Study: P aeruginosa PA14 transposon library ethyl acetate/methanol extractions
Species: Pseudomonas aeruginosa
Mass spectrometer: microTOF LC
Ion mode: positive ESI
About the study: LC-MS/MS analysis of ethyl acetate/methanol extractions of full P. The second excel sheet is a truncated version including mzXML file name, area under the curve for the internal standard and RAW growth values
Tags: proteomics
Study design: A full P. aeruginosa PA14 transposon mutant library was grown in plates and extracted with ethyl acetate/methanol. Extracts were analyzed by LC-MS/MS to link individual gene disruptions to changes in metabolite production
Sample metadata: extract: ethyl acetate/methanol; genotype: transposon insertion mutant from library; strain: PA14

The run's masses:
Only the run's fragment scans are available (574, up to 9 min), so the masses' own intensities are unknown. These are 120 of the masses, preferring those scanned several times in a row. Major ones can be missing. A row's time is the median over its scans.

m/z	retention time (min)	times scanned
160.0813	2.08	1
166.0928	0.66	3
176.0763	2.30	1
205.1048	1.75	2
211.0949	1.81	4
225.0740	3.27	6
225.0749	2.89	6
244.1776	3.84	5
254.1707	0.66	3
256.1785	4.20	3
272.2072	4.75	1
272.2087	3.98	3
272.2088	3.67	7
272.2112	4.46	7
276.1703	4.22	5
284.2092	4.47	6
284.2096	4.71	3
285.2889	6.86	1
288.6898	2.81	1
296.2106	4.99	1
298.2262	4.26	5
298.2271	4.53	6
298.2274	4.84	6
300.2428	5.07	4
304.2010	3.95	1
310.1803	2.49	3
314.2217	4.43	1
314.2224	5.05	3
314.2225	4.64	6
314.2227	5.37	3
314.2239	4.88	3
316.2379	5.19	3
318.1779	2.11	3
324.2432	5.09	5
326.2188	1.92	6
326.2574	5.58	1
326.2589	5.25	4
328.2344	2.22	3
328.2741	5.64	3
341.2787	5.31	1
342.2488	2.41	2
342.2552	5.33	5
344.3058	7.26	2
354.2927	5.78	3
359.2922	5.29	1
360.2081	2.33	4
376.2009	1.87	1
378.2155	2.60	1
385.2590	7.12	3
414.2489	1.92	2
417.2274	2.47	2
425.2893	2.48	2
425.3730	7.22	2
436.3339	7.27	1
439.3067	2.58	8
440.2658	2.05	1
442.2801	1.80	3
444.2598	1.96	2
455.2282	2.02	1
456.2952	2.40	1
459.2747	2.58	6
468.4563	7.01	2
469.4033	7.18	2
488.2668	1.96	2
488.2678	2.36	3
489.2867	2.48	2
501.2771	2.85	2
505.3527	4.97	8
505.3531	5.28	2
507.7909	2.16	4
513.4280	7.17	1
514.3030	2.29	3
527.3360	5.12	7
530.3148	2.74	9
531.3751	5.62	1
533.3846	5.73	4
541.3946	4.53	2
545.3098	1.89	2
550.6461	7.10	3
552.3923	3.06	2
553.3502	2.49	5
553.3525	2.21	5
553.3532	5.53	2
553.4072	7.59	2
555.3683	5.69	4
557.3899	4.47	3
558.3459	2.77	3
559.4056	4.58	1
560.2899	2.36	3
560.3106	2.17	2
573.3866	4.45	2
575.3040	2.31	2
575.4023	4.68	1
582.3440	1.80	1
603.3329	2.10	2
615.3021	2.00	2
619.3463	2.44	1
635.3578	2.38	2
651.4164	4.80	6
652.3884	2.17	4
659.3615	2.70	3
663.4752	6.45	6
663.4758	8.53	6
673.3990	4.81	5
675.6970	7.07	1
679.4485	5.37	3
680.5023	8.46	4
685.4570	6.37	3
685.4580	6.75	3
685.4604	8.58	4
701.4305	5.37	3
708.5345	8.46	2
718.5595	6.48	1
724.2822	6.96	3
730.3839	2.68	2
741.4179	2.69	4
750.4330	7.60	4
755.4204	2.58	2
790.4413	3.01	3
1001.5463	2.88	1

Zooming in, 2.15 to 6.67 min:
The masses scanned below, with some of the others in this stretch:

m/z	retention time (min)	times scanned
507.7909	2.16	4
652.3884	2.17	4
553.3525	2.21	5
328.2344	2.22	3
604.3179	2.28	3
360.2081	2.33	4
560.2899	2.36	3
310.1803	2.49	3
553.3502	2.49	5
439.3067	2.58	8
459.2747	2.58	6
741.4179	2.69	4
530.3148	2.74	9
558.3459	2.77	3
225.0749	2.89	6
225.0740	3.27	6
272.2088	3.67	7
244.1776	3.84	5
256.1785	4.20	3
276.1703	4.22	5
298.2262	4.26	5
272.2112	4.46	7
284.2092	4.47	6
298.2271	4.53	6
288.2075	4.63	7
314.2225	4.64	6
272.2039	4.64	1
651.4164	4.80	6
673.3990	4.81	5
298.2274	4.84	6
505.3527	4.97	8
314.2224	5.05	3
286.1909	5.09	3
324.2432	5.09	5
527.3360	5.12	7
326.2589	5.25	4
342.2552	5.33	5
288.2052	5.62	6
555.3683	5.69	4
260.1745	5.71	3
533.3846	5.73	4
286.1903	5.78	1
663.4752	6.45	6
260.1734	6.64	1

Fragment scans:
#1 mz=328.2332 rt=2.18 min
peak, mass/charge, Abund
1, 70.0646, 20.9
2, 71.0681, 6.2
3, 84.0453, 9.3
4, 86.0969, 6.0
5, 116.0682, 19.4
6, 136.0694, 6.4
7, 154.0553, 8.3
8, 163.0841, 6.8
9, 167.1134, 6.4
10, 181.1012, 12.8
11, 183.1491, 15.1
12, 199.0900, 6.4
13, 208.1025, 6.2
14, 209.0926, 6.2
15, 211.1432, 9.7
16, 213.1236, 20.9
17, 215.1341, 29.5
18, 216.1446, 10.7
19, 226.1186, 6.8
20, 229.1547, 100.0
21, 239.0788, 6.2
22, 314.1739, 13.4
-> Ion formula probably C14H34NO7+. The call may need more than this one scan. Much of the strong signal is not assigned to this ion.

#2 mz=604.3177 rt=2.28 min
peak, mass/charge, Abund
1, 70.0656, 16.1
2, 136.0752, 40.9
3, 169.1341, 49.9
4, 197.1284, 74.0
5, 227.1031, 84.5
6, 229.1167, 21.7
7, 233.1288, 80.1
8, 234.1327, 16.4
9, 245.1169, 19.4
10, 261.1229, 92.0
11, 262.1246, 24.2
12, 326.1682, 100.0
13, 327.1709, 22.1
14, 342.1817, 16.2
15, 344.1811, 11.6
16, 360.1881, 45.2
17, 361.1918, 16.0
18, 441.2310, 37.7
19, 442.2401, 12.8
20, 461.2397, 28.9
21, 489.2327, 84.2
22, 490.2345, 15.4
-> [M+H]+ of C29H42N6O8; probably CC(C)C(N)C(=O)N1CCCC1C(=O)NC(Cc1ccc(O)cc1)C(=O)N1CCCC1C(=O)NC(CCC(N)=O)C(=O)O or a near isomer. Confidence 0.71. Likely class: Polypeptides. The selected precursor is its M+1 isotope peak.

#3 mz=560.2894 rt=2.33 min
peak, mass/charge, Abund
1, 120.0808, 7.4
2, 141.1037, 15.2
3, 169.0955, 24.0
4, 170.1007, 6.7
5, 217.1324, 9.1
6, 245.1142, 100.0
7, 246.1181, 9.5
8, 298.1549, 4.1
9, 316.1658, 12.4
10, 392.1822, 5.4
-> Ion formula probably C24H42N5O10+. A better scan would help confirm this. Confidence 0.72.
Chance of each structure for C24H41N5O10 [M+H]+:
- CCC(C)C(NC(=O)C(CCC(=O)O)NC(=O)C(N)C(C)O)C(=O)N1CCCC1C(=O)NC(C(=O)O)C(C)O (in silico): 0.08
- CC(C)CC(NC(=O)C(CCC(=O)O)NC(=O)C(N)C(C)O)C(=O)N1CCCC1C(=O)NC(C(=O)O)C(C)O (in silico): 0.05
- not listed: 0.87
Assigned peaks:
- m/z 120.0808 C8H10N+
- m/z 141.1037 C7H13N2O+
- m/z 217.1324 C13H17N2O+
- m/z 245.1142 C10H17N2O5+
- m/z 298.1549 C17H20N3O2+

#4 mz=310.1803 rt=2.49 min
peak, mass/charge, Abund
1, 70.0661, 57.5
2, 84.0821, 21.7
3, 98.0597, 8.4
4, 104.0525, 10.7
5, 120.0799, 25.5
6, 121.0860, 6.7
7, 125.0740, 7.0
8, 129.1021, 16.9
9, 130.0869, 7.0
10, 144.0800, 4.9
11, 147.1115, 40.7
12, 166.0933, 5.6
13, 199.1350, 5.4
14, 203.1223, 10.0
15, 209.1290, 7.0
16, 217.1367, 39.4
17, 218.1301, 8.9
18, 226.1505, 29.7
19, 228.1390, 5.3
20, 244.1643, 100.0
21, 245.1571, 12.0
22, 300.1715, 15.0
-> Ion formula probably C15H24N3O4+. The call may need more than this one scan. Confidence 0.61.
Chance of each structure for C15H23N3O4 [M+H]+:
- Pro-Pro-Pro, O=C(O)C1CCCN1C(=O)C1CCCN1C(=O)C1CCCN1: 0.35
- not listed: 0.65
Assigned peaks:
- m/z 70.0661 C4H8N+
- m/z 84.0821 C5H10N+
- m/z 98.0597 C5H8NO+
- m/z 120.0799 C8H10N+
- m/z 129.1021 C6H13N2O+
- m/z 130.0869 C6H12NO2+
- m/z 144.0800 C10H10N+
- m/z 147.1115 C6H15N2O2+
- m/z 209.1290 C11H17N2O2+
- m/z 244.1643 C11H22N3O3+

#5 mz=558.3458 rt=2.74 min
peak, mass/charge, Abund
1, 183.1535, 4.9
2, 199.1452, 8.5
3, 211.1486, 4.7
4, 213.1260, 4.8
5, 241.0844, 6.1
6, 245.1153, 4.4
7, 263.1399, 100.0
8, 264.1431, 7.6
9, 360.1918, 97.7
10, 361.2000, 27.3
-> Ion formula probably C28H44N7O5+. This ion alone may not settle the call. Confidence 0.53.
Assigned peaks:
- m/z 199.1452 C10H19N2O2+
- m/z 211.1486 C16H19+
- m/z 360.1918 C19H26N3O4+

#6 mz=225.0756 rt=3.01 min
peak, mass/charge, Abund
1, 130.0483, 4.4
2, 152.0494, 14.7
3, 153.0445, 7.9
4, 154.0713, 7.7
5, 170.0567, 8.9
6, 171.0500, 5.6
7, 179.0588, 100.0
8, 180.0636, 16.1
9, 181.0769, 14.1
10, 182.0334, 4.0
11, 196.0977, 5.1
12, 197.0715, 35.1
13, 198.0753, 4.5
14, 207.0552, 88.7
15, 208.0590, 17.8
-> Ion formula probably C12H9N4O+.

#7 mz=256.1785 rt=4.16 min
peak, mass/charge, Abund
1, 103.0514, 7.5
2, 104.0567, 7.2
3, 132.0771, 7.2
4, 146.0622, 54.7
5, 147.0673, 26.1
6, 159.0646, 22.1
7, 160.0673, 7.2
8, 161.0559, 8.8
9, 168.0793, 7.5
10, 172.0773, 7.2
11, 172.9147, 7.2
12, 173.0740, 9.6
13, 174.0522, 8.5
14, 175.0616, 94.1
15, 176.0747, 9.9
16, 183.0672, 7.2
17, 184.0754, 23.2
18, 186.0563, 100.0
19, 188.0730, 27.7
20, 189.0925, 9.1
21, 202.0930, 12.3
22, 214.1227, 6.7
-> Probably not a sample metabolite as such: calcium adduct ion, CaC12H28N2O+. Confidence 0.80.

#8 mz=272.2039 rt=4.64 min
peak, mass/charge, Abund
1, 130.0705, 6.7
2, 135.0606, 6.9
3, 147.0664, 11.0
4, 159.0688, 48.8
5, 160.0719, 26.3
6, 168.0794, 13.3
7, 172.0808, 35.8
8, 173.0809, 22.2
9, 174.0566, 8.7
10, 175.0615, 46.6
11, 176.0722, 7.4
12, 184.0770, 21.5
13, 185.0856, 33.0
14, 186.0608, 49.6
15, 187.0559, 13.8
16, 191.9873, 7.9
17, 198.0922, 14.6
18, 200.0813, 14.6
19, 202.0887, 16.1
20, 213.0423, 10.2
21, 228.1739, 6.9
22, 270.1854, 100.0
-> Ion formula probably C18H26NO+. A better scan would help confirm this.

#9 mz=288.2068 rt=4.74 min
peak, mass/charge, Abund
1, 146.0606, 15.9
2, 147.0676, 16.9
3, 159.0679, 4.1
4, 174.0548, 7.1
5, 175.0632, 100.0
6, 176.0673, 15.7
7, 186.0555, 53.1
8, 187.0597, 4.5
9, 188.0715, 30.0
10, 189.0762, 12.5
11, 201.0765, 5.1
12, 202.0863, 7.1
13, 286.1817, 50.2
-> Probably not a sample metabolite as such: calcium adduct ion, CaC17H30N+. Confidence 0.56.

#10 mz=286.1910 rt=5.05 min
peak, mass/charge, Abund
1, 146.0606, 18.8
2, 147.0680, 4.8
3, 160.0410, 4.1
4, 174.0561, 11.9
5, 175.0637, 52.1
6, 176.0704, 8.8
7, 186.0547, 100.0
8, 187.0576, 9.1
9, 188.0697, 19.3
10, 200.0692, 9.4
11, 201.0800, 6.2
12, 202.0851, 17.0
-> Probably not a sample metabolite as such: calcium adduct ion, CaC15H29NNa+. Confidence 0.79.

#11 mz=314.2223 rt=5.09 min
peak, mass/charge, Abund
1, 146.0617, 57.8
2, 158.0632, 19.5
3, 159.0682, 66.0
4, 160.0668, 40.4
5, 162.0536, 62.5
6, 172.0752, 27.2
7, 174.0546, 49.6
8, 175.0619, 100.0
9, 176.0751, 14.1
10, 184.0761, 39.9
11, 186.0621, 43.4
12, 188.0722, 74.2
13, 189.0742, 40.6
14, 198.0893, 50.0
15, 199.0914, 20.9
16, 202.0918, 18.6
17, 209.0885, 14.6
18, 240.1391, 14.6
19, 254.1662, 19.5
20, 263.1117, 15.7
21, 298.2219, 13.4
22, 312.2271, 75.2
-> Probably not a sample metabolite as such: magnesium adduct ion, MgC16H31N2ONa+. Confidence 0.61.

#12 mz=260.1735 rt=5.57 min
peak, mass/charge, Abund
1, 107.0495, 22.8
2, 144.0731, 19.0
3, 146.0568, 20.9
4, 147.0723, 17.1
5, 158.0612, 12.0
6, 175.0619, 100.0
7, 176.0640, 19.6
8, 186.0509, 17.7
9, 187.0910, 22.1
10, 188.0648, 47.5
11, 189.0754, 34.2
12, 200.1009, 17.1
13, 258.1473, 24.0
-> Probably not a sample metabolite as such: calcium adduct ion, CaC15H26N+. A better scan would help confirm this. Confidence 0.70.

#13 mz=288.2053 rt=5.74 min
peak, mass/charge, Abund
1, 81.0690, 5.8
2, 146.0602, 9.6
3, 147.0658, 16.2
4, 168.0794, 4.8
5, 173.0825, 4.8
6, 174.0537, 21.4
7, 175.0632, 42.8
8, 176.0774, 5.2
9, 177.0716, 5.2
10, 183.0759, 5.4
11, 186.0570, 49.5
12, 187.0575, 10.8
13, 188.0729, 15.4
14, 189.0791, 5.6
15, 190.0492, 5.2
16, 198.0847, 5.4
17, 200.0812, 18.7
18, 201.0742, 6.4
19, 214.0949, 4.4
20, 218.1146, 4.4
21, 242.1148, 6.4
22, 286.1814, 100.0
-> Probably not a sample metabolite as such: calcium adduct ion, CaC17H30N+. Confidence 0.56.

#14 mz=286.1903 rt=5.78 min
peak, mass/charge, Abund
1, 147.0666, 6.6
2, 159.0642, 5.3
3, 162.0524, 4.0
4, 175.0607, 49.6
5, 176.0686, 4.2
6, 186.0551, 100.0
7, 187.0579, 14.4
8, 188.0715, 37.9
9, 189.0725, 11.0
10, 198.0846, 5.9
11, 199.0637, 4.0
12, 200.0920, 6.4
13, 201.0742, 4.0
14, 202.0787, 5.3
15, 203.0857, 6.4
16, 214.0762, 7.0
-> Probably not a sample metabolite as such: calcium adduct ion, CaC15H29NNa+. Confidence 0.79.

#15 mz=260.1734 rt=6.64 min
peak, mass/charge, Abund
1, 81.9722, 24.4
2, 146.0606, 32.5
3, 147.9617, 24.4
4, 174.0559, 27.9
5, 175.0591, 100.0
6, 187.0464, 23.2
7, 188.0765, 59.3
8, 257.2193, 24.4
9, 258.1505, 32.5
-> Probably not a sample metabolite as such: calcium adduct ion, CaC15H26N+. A better scan would help confirm this. Confidence 0.76.

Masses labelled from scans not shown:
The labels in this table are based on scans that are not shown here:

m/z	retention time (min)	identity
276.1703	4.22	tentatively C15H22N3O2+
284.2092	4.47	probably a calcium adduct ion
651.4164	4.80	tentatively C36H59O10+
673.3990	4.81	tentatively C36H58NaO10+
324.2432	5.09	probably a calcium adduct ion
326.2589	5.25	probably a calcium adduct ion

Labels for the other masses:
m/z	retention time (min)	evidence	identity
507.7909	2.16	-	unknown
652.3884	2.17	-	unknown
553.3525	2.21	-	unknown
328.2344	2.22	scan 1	tentatively C14H34NO7+ (the spectrum may be mixed)
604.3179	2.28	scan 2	perhaps an isotope peak of C29H43N6O8+
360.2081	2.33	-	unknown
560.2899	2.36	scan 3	tentatively C24H42N5O10+
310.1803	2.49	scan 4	tentatively C15H24N3O4+
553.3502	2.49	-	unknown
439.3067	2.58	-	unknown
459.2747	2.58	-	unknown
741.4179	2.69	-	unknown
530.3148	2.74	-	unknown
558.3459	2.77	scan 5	tentatively C28H44N7O5+
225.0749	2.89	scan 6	tentatively C12H9N4O+
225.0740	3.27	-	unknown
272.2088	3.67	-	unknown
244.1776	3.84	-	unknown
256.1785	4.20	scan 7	probably a calcium adduct ion
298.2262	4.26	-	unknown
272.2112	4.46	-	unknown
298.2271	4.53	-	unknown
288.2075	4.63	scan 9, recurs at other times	probably a calcium adduct ion (perhaps background, or a peak's tail)
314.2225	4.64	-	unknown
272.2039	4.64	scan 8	tentatively C18H26NO+
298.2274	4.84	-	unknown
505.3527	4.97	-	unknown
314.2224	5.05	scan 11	probably a magnesium adduct ion
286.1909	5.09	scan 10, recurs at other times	probably a calcium adduct ion (perhaps background, or a peak's tail)
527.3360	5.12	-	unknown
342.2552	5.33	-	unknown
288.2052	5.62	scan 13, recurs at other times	probably a calcium adduct ion (perhaps background, or a peak's tail)
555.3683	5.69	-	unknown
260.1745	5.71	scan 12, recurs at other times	probably a calcium adduct ion (perhaps background, or a peak's tail)
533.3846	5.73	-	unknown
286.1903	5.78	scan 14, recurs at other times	probably a calcium adduct ion (perhaps background, or a peak's tail)
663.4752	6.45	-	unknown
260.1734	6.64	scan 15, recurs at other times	probably a calcium adduct ion (perhaps background, or a peak's tail)